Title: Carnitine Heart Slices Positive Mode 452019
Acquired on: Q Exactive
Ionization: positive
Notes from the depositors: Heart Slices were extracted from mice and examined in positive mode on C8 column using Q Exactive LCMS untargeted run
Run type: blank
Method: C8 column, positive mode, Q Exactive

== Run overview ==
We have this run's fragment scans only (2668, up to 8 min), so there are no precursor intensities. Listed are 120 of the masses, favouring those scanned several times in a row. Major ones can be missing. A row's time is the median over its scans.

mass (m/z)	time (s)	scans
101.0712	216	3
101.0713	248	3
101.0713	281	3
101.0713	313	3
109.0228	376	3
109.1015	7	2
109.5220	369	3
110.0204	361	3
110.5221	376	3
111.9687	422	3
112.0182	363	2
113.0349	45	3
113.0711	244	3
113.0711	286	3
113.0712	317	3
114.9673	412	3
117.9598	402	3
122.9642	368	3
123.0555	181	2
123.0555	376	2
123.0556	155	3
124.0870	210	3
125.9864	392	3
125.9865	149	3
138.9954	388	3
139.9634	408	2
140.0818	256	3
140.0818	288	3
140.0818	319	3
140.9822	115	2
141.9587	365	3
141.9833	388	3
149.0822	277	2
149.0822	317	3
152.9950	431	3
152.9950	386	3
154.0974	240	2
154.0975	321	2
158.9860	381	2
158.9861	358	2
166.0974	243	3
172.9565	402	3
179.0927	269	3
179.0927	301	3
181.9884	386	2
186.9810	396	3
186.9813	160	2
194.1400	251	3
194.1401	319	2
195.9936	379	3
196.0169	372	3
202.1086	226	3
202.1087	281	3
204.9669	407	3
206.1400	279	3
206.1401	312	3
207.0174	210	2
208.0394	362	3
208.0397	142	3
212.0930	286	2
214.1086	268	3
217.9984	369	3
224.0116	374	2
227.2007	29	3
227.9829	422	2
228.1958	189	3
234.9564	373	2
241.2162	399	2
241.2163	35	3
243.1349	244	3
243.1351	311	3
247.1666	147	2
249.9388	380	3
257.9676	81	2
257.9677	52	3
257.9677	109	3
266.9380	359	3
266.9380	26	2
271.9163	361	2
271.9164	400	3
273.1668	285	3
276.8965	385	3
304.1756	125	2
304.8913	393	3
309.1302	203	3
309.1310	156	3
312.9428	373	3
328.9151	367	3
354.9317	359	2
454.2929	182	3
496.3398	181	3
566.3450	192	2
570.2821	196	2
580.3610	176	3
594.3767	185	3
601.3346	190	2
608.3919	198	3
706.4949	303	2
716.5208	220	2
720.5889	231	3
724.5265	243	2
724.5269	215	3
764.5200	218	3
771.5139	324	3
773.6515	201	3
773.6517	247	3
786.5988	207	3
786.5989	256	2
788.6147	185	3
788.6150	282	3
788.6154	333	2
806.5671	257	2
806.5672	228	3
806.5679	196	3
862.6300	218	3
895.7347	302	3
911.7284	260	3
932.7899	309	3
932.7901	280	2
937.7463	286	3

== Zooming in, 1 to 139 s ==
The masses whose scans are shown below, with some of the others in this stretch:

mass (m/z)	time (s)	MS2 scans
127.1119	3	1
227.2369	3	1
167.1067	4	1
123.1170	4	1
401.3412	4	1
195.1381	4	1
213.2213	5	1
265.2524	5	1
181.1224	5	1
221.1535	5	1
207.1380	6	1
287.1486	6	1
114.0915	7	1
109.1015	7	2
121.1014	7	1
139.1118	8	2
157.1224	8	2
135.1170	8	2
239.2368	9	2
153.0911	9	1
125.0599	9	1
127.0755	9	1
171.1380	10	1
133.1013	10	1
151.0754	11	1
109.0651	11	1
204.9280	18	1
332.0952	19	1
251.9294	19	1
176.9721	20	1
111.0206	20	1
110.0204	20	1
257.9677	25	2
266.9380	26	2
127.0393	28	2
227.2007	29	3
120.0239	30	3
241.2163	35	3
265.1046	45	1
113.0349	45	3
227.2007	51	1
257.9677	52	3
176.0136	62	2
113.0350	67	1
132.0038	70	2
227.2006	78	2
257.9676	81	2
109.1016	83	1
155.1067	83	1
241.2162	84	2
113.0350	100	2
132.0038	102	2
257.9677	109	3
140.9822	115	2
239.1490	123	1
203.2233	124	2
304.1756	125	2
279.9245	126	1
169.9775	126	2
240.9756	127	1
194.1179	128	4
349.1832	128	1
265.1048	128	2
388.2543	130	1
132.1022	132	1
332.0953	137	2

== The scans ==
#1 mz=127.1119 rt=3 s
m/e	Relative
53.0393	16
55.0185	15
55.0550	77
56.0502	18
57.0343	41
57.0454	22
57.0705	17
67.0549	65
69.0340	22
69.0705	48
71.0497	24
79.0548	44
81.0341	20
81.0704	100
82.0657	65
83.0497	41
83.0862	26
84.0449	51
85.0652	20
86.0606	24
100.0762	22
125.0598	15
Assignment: Ion C8H15O+, likely [M+H]+ of C8H14O; structure open.
Ranked candidates for C8H14O [M+H]+:
- 6-octenal, CC=CCCCCC=O (0.13)
- Oct-1-en-3-one, C=CC(=O)CCCCC (0.10)
- none of these (0.77)
Fragment ions:
- m/z 53.0393 C4H5+ loss of C4H10O
- m/z 55.0185 C3H3O+ loss of C5H12
- m/z 55.0550 C4H7+ loss of C4H8O
- m/z 57.0343 C3H5O+ loss of C5H10
- m/z 57.0705 C4H9+ loss of C4H6O
- m/z 67.0549 C5H7+ loss of C3H8O
- m/z 69.0340 C4H5O+ loss of C4H10
- m/z 69.0705 C5H9+ loss of C3H6O
- m/z 71.0497 C4H7O+ loss of C4H8
- m/z 79.0548 C6H7+
- m/z 81.0704 C6H9+ loss of C2H6O
- m/z 83.0497 C5H7O+ loss of C3H8
- m/z 83.0862 C6H11+ loss of C2H4O
- m/z 85.0652 C5H9O+ loss of C3H6

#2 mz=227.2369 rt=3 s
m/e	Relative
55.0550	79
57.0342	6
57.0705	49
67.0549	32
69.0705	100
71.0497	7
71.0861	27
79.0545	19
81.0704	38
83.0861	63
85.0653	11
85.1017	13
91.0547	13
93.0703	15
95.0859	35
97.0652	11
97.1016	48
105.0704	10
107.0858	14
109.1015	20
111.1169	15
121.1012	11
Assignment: Ion C15H31O+, likely [M+H]+ of C15H30O; structure open.
Fragment ions:
- m/z 55.0550 C4H7+ loss of C11H24O
- m/z 57.0342 C3H5O+ loss of C12H26
- m/z 57.0705 C4H9+ loss of C11H22O
- m/z 67.0549 C5H7+
- m/z 69.0705 C5H9+ loss of C10H22O
- m/z 71.0497 C4H7O+ loss of C11H24
- m/z 71.0861 C5H11+ loss of C10H20O
- m/z 81.0704 C6H9+
- m/z 83.0861 C6H11+ loss of C9H20O
- m/z 85.0653 C5H9O+ loss of C10H22
- m/z 85.1017 C6H13+ loss of C9H18O
- m/z 95.0859 C7H11+
- m/z 97.1016 C7H13+ loss of C8H18O
- m/z 109.1015 C8H13+
- m/z 111.1169 C8H15+ loss of C7H16O

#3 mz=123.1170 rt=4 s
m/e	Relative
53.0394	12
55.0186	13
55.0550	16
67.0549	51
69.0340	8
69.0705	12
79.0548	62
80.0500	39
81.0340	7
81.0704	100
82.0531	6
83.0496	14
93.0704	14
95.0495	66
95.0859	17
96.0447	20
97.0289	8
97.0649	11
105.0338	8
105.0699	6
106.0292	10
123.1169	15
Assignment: Composition C9H15+; not identified further.
Fragment ions:
- m/z 53.0394 C4H5+ loss of C5H10
- m/z 55.0550 C4H7+ loss of C5H8
- m/z 67.0549 C5H7+ loss of C4H8
- m/z 69.0705 C5H9+ loss of C4H6
- m/z 79.0548 C6H7+ loss of C3H8
- m/z 81.0704 C6H9+ loss of C3H6
- m/z 93.0704 C7H9+ loss of C2H6
- m/z 95.0859 C7H11+ loss of C2H4
- m/z 123.1169 C9H15+ (precursor)

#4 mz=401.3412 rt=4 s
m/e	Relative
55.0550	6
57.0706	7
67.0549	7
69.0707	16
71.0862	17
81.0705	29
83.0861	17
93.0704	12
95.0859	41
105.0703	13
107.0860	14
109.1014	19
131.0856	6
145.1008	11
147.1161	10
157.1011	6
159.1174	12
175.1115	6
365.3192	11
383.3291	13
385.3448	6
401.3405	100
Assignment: Composition C27H45O2+; not identified further. Likely class: Steroids and steroid derivatives.
Fragment ions:
- m/z 55.0550 C4H7+
- m/z 57.0706 C4H9+
- m/z 67.0549 C5H7+
- m/z 69.0707 C5H9+
- m/z 71.0862 C5H11+
- m/z 81.0705 C6H9+
- m/z 83.0861 C6H11+
- m/z 93.0704 C7H9+
- m/z 95.0859 C7H11+
- m/z 105.0703 C8H9+
- m/z 107.0860 C8H11+
- m/z 109.1014 C8H13+
- m/z 131.0856 C10H11+
- m/z 145.1008 C11H13+
- m/z 157.1011 C12H13+
- m/z 159.1174 C12H15+
- m/z 175.1115 C12H15O+
- m/z 401.3405 C27H45O2+ (precursor)

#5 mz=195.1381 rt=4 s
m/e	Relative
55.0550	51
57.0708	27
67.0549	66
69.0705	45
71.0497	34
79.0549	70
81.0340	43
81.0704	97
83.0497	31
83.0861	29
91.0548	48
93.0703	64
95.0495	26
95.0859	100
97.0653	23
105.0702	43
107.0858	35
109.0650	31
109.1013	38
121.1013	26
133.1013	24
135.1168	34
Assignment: Composition C12H19O2+; not identified further.
Fragment ions:
- m/z 55.0550 C4H7+ loss of C8H12O2
- m/z 57.0708 C4H9+ loss of C8H10O2
- m/z 67.0549 C5H7+ loss of C7H12O2
- m/z 69.0705 C5H9+ loss of C7H10O2
- m/z 71.0497 C4H7O+ loss of C8H12O
- m/z 79.0549 C6H7+ loss of C6H12O2
- m/z 81.0340 C5H5O+ loss of C7H14O
- m/z 81.0704 C6H9+ loss of C6H10O2
- m/z 83.0497 C5H7O+ loss of C7H12O
- m/z 83.0861 C6H11+ loss of C6H8O2
- m/z 91.0548 C7H7+ loss of C5H12O2
- m/z 93.0703 C7H9+ loss of C5H10O2
- m/z 95.0495 C6H7O+ loss of C6H12O
- m/z 95.0859 C7H11+ loss of C5H8O2
- m/z 97.0653 C6H9O+ loss of C6H10O
- m/z 105.0702 C8H9+ loss of C4H10O2
- m/z 107.0858 C8H11+ loss of C4H8O2
- m/z 109.0650 C7H9O+ loss of C5H10O
- m/z 109.1013 C8H13+ loss of C4H6O2
- m/z 121.1013 C9H13+ loss of C3H6O2
- m/z 133.1013 C10H13+ loss of C2H6O2
- m/z 135.1168 C10H15+ loss of C2H4O2

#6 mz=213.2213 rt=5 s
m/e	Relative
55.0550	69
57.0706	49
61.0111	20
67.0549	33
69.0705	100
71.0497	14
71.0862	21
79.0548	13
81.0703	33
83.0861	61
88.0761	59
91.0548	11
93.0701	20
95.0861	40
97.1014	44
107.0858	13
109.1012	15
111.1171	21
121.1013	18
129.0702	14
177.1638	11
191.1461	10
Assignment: Ion C14H29O+, likely [M+H]+ of C14H28O; structure open.
Fragment ions:
- m/z 55.0550 C4H7+ loss of C10H22O
- m/z 57.0706 C4H9+ loss of C10H20O
- m/z 67.0549 C5H7+
- m/z 69.0705 C5H9+ loss of C9H20O
- m/z 71.0497 C4H7O+ loss of C10H22
- m/z 71.0862 C5H11+ loss of C9H18O
- m/z 81.0703 C6H9+
- m/z 83.0861 C6H11+ loss of C8H18O
- m/z 95.0861 C7H11+
- m/z 97.1014 C7H13+ loss of C7H16O
- m/z 109.1012 C8H13+
- m/z 111.1171 C8H15+ loss of C6H14O

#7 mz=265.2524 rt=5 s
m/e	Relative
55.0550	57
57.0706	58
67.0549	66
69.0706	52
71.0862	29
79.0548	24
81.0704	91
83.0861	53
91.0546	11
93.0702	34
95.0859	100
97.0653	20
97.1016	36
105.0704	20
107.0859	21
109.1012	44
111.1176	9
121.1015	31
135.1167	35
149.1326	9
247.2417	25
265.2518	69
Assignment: C18H34O2, seen as [M+H-H2O]+: FA 18:1. Belongs to fatty acid.
Fragment ions:
- m/z 55.0550 C4H7+
- m/z 57.0706 C4H9+
- m/z 67.0549 C5H7+ loss of C13H26O
- m/z 69.0706 C5H9+ loss of C13H24O
- m/z 71.0862 C5H11+ loss of C13H22O
- m/z 79.0548 C6H7+ loss of C12H26O
- m/z 81.0704 C6H9+ loss of C12H24O
- m/z 83.0861 C6H11+ loss of C12H22O
- m/z 91.0546 C7H7+
- m/z 93.0702 C7H9+ loss of C11H24O
- m/z 95.0859 C7H11+ loss of C11H22O
- m/z 97.0653 C6H9O+ loss of C12H24
- m/z 97.1016 C7H13+ loss of C11H20O
- m/z 107.0859 C8H11+ loss of C10H22O
- m/z 109.1012 C8H13+ loss of C10H20O
- m/z 111.1176 C8H15+ loss of C10H18O
- m/z 121.1015 C9H13+ loss of C9H20O
- m/z 135.1167 C10H15+ loss of C8H18O
- m/z 149.1326 C11H17+ loss of C7H16O
- m/z 247.2417 C18H31+ loss of H2O
- m/z 265.2518 C18H33O+ (precursor)

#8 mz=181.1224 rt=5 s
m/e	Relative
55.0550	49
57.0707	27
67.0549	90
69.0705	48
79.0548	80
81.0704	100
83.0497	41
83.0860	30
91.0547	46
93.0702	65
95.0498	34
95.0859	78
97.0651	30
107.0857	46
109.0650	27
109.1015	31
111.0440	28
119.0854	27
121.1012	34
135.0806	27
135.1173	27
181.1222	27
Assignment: Composition C11H17O2+; not identified further.
Fragment ions:
- m/z 55.0550 C4H7+ loss of C7H10O2
- m/z 57.0707 C4H9+ loss of C7H8O2
- m/z 67.0549 C5H7+ loss of C6H10O2
- m/z 69.0705 C5H9+ loss of C6H8O2
- m/z 79.0548 C6H7+ loss of C5H10O2
- m/z 81.0704 C6H9+ loss of C5H8O2
- m/z 83.0497 C5H7O+ loss of C6H10O
- m/z 83.0860 C6H11+ loss of C5H6O2
- m/z 91.0547 C7H7+ loss of C4H10O2
- m/z 93.0702 C7H9+ loss of C4H8O2
- m/z 95.0498 C6H7O+ loss of C5H10O
- m/z 95.0859 C7H11+ loss of C4H6O2
- m/z 97.0651 C6H9O+ loss of C5H8O
- m/z 107.0857 C8H11+ loss of C3H6O2
- m/z 109.0650 C7H9O+ loss of C4H8O
- m/z 109.1015 C8H13+ loss of C3H4O2
- m/z 111.0440 C6H7O2+ loss of C5H10
- m/z 119.0854 C9H11+ loss of C2H6O2
- m/z 121.1012 C9H13+ loss of C2H4O2
- m/z 135.0806 C9H11O+ loss of C2H6O
- m/z 135.1173 C10H15+ loss of CH2O2
- m/z 181.1222 C11H17O2+ (precursor)

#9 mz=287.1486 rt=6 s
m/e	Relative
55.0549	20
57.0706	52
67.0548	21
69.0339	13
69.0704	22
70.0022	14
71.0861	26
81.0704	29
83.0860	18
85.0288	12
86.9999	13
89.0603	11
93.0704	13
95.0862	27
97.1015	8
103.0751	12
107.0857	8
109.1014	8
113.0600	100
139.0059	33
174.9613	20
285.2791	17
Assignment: Ion C14H23O6+, likely [M+H]+ of C14H22O6; structure open.
Ranked candidates for C14H22O6 [M+H]+:
- C=C(C)C(=O)OCCOCCOCCOC(=O)C(=C)C (0.46)
- none of these (0.54)
Fragment ions:
- m/z 55.0549 C4H7+
- m/z 57.0706 C4H9+
- m/z 67.0548 C5H7+
- m/z 69.0339 C4H5O+
- m/z 69.0704 C5H9+
- m/z 71.0861 C5H11+
- m/z 81.0704 C6H9+
- m/z 83.0860 C6H11+
- m/z 85.0288 C4H5O2+
- m/z 89.0603 C4H9O2+ loss of C10H14O4
- m/z 93.0704 C7H9+ loss of C7H14O6
- m/z 95.0862 C7H11+ loss of C7H12O6
- m/z 97.1015 C7H13+ loss of C7H10O6
- m/z 103.0751 C5H11O2+ loss of C9H12O4
- m/z 107.0857 C8H11+ loss of C6H12O6
- m/z 109.1014 C8H13+ loss of C6H10O6
- m/z 113.0600 C6H9O2+ loss of C8H14O4

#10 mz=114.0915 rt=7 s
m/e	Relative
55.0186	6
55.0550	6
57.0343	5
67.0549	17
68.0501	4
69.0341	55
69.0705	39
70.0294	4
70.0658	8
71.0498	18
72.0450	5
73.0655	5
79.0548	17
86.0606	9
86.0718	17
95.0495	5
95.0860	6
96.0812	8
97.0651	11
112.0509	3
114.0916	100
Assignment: Composition C6H12NO+; not identified further.
Fragment ions:
- m/z 55.0186 C3H3O+ loss of C3H9N
- m/z 55.0550 C4H7+ loss of C2H5NO
- m/z 57.0343 C3H5O+ loss of C3H7N
- m/z 67.0549 C5H7+ loss of CH5NO
- m/z 68.0501 C4H6N+ loss of C2H6O
- m/z 69.0341 C4H5O+ loss of C2H7N
- m/z 69.0705 C5H9+ loss of CH3NO
- m/z 70.0294 C3H4NO+ loss of C3H8
- m/z 70.0658 C4H8N+ loss of C2H4O
- m/z 71.0498 C4H7O+ loss of C2H5N
- m/z 72.0450 C3H6NO+ loss of C3H6
- m/z 73.0655 C4H9O+ loss of C2H3N
- m/z 79.0548 C6H7+ loss of H2O + NH3
- m/z 86.0606 C4H8NO+ loss of C2H4
- m/z 96.0812 C6H10N+ loss of H2O
- m/z 97.0651 C6H9O+ loss of NH3
- m/z 114.0916 C6H12NO+ (precursor)

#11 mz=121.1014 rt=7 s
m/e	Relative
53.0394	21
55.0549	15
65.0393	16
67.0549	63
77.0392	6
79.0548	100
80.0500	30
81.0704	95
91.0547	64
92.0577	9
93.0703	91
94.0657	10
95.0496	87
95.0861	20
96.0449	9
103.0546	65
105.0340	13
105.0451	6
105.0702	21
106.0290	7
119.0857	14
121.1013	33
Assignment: Composition C9H13+; not identified further.
Fragment ions:
- m/z 53.0394 C4H5+ loss of C5H8
- m/z 55.0549 C4H7+ loss of C5H6
- m/z 65.0393 C5H5+ loss of C4H8
- m/z 67.0549 C5H7+ loss of C4H6
- m/z 77.0392 C6H5+ loss of C3H8
- m/z 79.0548 C6H7+ loss of C3H6
- m/z 81.0704 C6H9+ loss of C3H4
- m/z 91.0547 C7H7+ loss of C2H6
- m/z 93.0703 C7H9+ loss of C2H4
- m/z 95.0861 C7H11+ loss of C2H2
- m/z 105.0702 C8H9+ loss of CH4
- m/z 121.1013 C9H13+ (precursor)

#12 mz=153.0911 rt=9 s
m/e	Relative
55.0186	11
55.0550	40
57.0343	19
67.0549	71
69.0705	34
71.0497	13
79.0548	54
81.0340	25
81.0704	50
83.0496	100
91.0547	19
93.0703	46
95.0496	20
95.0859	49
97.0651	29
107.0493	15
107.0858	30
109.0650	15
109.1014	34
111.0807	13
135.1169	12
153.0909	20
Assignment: Composition C9H13O2+; not identified further.
Fragment ions:
- m/z 55.0186 C3H3O+ loss of C6H10O
- m/z 55.0550 C4H7+ loss of C5H6O2
- m/z 57.0343 C3H5O+ loss of C6H8O
- m/z 67.0549 C5H7+ loss of C4H6O2
- m/z 69.0705 C5H9+ loss of C4H4O2
- m/z 71.0497 C4H7O+ loss of C5H6O
- m/z 79.0548 C6H7+ loss of C3H6O2
- m/z 81.0340 C5H5O+ loss of C4H8O
- m/z 81.0704 C6H9+ loss of C3H4O2
- m/z 83.0496 C5H7O+ loss of C4H6O
- m/z 91.0547 C7H7+ loss of C2H6O2
- m/z 93.0703 C7H9+ loss of C2H4O2
- m/z 95.0496 C6H7O+ loss of C3H6O
- m/z 95.0859 C7H11+ loss of C2H2O2
- m/z 97.0651 C6H9O+ loss of C3H4O
- m/z 107.0493 C7H7O+ loss of C2H6O
- m/z 107.0858 C8H11+ loss of CH2O2
- m/z 109.0650 C7H9O+ loss of C2H4O
- m/z 109.1014 C8H13+ loss of CO2
- m/z 111.0807 C7H11O+ loss of C2H2O
- m/z 153.0909 C9H13O2+ (precursor)

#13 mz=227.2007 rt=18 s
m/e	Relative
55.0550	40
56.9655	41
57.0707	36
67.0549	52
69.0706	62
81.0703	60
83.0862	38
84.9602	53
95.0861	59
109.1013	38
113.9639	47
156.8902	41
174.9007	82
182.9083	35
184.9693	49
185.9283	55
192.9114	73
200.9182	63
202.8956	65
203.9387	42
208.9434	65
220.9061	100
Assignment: Tentative composition C14H27O2+. Some main peaks are unassigned, so the spectrum may be mixed.

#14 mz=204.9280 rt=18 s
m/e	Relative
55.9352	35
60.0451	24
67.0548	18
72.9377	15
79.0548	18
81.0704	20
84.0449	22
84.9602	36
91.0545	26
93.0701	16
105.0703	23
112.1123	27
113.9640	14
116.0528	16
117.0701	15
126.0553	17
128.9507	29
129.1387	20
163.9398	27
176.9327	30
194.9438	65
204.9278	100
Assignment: Precursor loses CO to 176.9327.

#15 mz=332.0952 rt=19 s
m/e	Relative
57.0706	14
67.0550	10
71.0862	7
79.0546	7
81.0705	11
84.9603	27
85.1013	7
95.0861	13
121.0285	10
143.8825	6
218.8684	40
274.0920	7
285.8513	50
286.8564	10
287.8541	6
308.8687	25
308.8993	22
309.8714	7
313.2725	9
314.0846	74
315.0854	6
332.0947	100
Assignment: Tentative composition C11H19NNaO9+.

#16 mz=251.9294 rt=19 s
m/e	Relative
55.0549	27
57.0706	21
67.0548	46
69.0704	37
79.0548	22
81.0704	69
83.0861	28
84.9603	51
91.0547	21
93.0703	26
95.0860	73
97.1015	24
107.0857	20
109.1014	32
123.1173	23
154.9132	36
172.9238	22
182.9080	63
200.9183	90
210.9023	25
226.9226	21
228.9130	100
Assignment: Not annotated.

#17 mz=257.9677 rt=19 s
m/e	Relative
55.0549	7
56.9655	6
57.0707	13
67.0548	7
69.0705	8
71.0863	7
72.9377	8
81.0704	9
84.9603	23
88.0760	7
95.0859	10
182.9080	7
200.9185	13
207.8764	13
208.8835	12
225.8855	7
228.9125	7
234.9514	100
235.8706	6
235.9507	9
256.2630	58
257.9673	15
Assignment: Small ions: 57.0707 C4H9+, 55.0549 C4H7+.

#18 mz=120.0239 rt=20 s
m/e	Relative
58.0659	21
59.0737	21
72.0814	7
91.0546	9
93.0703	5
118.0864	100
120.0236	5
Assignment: Unknown.

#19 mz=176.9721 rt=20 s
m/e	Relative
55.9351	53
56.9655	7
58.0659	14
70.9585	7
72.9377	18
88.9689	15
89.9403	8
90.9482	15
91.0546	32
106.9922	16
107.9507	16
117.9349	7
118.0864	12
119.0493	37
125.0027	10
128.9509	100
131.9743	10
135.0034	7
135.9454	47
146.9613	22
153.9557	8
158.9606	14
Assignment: Reads as inorganic or metal-containing ion.

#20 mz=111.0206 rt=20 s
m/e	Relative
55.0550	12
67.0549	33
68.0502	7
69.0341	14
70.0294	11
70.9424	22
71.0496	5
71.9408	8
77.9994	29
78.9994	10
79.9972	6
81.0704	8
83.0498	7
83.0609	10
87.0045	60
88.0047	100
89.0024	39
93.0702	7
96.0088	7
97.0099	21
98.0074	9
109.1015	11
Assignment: Small ions: 96.0088 C4H2NO2+.

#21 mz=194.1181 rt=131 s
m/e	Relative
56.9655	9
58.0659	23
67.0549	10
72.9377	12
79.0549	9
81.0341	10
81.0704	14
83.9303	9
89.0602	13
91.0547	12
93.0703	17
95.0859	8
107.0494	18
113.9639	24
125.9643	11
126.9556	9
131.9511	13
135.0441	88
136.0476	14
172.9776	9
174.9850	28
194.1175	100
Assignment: Tentative composition C11H16NO2+.
Fragment ions:
- m/z 58.0659 C3H8N+ loss of C8H8O2
- m/z 67.0549 C5H7+ loss of C6H9NO2
- m/z 79.0549 C6H7+ loss of C5H9NO2
- m/z 81.0341 C5H5O+ loss of C6H11NO
- m/z 81.0704 C6H9+ loss of C5H7NO2
- m/z 91.0547 C7H7+ loss of C4H9NO2
- m/z 93.0703 C7H9+ loss of C4H7NO2
- m/z 95.0859 C7H11+ loss of C4H5NO2
- m/z 107.0494 C7H7O+ loss of C4H9NO
- m/z 135.0441 C8H7O2+ loss of C3H9N
- m/z 194.1175 C11H16NO2+ (precursor)

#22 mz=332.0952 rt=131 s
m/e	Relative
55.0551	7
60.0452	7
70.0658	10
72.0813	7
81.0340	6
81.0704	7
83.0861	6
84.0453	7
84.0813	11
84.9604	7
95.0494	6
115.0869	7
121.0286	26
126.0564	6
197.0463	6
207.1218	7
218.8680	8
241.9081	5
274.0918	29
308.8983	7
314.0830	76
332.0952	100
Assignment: Composition C11H19NNaO9+; not identified further.

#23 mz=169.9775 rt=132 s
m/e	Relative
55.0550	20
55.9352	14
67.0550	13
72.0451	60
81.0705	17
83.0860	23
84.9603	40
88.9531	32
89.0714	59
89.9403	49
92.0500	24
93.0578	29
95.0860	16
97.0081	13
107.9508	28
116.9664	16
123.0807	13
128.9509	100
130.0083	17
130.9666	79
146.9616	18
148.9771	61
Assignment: Reads as inorganic or metal-containing ion.

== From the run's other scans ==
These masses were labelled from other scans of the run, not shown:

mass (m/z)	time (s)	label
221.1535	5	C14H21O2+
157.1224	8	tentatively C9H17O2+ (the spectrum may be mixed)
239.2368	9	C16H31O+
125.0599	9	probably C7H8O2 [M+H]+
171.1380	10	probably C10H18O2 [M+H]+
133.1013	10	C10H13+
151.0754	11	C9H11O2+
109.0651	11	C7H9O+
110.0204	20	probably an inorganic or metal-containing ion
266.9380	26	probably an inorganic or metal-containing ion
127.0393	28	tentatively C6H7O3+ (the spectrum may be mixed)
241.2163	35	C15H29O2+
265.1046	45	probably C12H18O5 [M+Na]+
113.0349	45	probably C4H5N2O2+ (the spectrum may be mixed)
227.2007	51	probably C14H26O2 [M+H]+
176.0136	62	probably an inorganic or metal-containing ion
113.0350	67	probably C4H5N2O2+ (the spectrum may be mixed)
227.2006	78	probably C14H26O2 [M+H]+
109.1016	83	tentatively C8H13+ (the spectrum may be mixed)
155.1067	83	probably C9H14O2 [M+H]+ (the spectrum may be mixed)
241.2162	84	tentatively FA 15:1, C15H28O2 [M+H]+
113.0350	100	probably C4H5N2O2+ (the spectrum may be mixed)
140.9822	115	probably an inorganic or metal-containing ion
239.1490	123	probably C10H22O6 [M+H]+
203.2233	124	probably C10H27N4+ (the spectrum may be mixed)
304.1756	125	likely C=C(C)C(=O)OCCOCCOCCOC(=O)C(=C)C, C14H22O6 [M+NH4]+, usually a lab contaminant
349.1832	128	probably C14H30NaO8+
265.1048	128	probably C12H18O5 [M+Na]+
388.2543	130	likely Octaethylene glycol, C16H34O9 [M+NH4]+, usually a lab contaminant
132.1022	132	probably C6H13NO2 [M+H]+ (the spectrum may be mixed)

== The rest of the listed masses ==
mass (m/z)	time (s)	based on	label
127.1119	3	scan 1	probably C8H14O [M+H]+
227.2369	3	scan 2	probably C15H30O [M+H]+
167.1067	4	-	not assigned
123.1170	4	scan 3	C9H15+
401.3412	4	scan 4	C27H45O2+
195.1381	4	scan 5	C12H19O2+
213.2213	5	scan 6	probably C14H28O [M+H]+
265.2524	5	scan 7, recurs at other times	putatively FA 18:1, C18H34O2 [M+H-H2O]+ (perhaps background, or a peak's tail)
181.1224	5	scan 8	C11H17O2+
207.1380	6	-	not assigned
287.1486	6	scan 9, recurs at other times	probably C14H22O6 [M+H]+ (perhaps background, or a peak's tail)
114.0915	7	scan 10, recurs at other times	C6H12NO+ (perhaps background, or a peak's tail)
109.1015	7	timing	probably [M+H-H2O]+ of the molecule that gives 127.1119 (C8H14O)
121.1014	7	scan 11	C9H13+
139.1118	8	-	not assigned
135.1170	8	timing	probably [M+H-2H2O]+ of the molecule that gives 171.1380 (C10H18O2)
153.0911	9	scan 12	C9H13O2+
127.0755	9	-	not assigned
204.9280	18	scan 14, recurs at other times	not assigned (perhaps background, or a peak's tail)
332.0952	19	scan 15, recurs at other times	tentatively C11H19NNaO9+ (perhaps background, or a peak's tail)
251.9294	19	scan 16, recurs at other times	not assigned (perhaps background, or a peak's tail)
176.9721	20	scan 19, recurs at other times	probably an inorganic or metal-containing ion (perhaps background, or a peak's tail)
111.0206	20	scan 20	not assigned
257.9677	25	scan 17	not assigned
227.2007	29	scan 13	tentatively C14H27O2+ (the spectrum may be mixed)
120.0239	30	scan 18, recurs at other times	not assigned (perhaps background, or a peak's tail)
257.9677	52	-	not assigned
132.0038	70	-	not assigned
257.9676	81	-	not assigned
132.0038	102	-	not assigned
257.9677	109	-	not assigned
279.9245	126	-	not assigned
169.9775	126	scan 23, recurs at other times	probably an inorganic or metal-containing ion (perhaps background, or a peak's tail)
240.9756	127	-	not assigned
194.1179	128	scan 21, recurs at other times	tentatively C11H16NO2+ (perhaps background, or a peak's tail)
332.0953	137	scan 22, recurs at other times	probably C11H19NNaO9+ (perhaps background, or a peak's tail)

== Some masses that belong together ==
- At 3 s, 2 masses probably come from one molecule, C8H14O: 127.1119 [M+H]+ and 109.1015 [M+H-H2O]+.
- At 10 s, 2 masses probably come from one molecule, C10H18O2: 171.1380 [M+H]+ and 135.1170 [M+H-2H2O]+.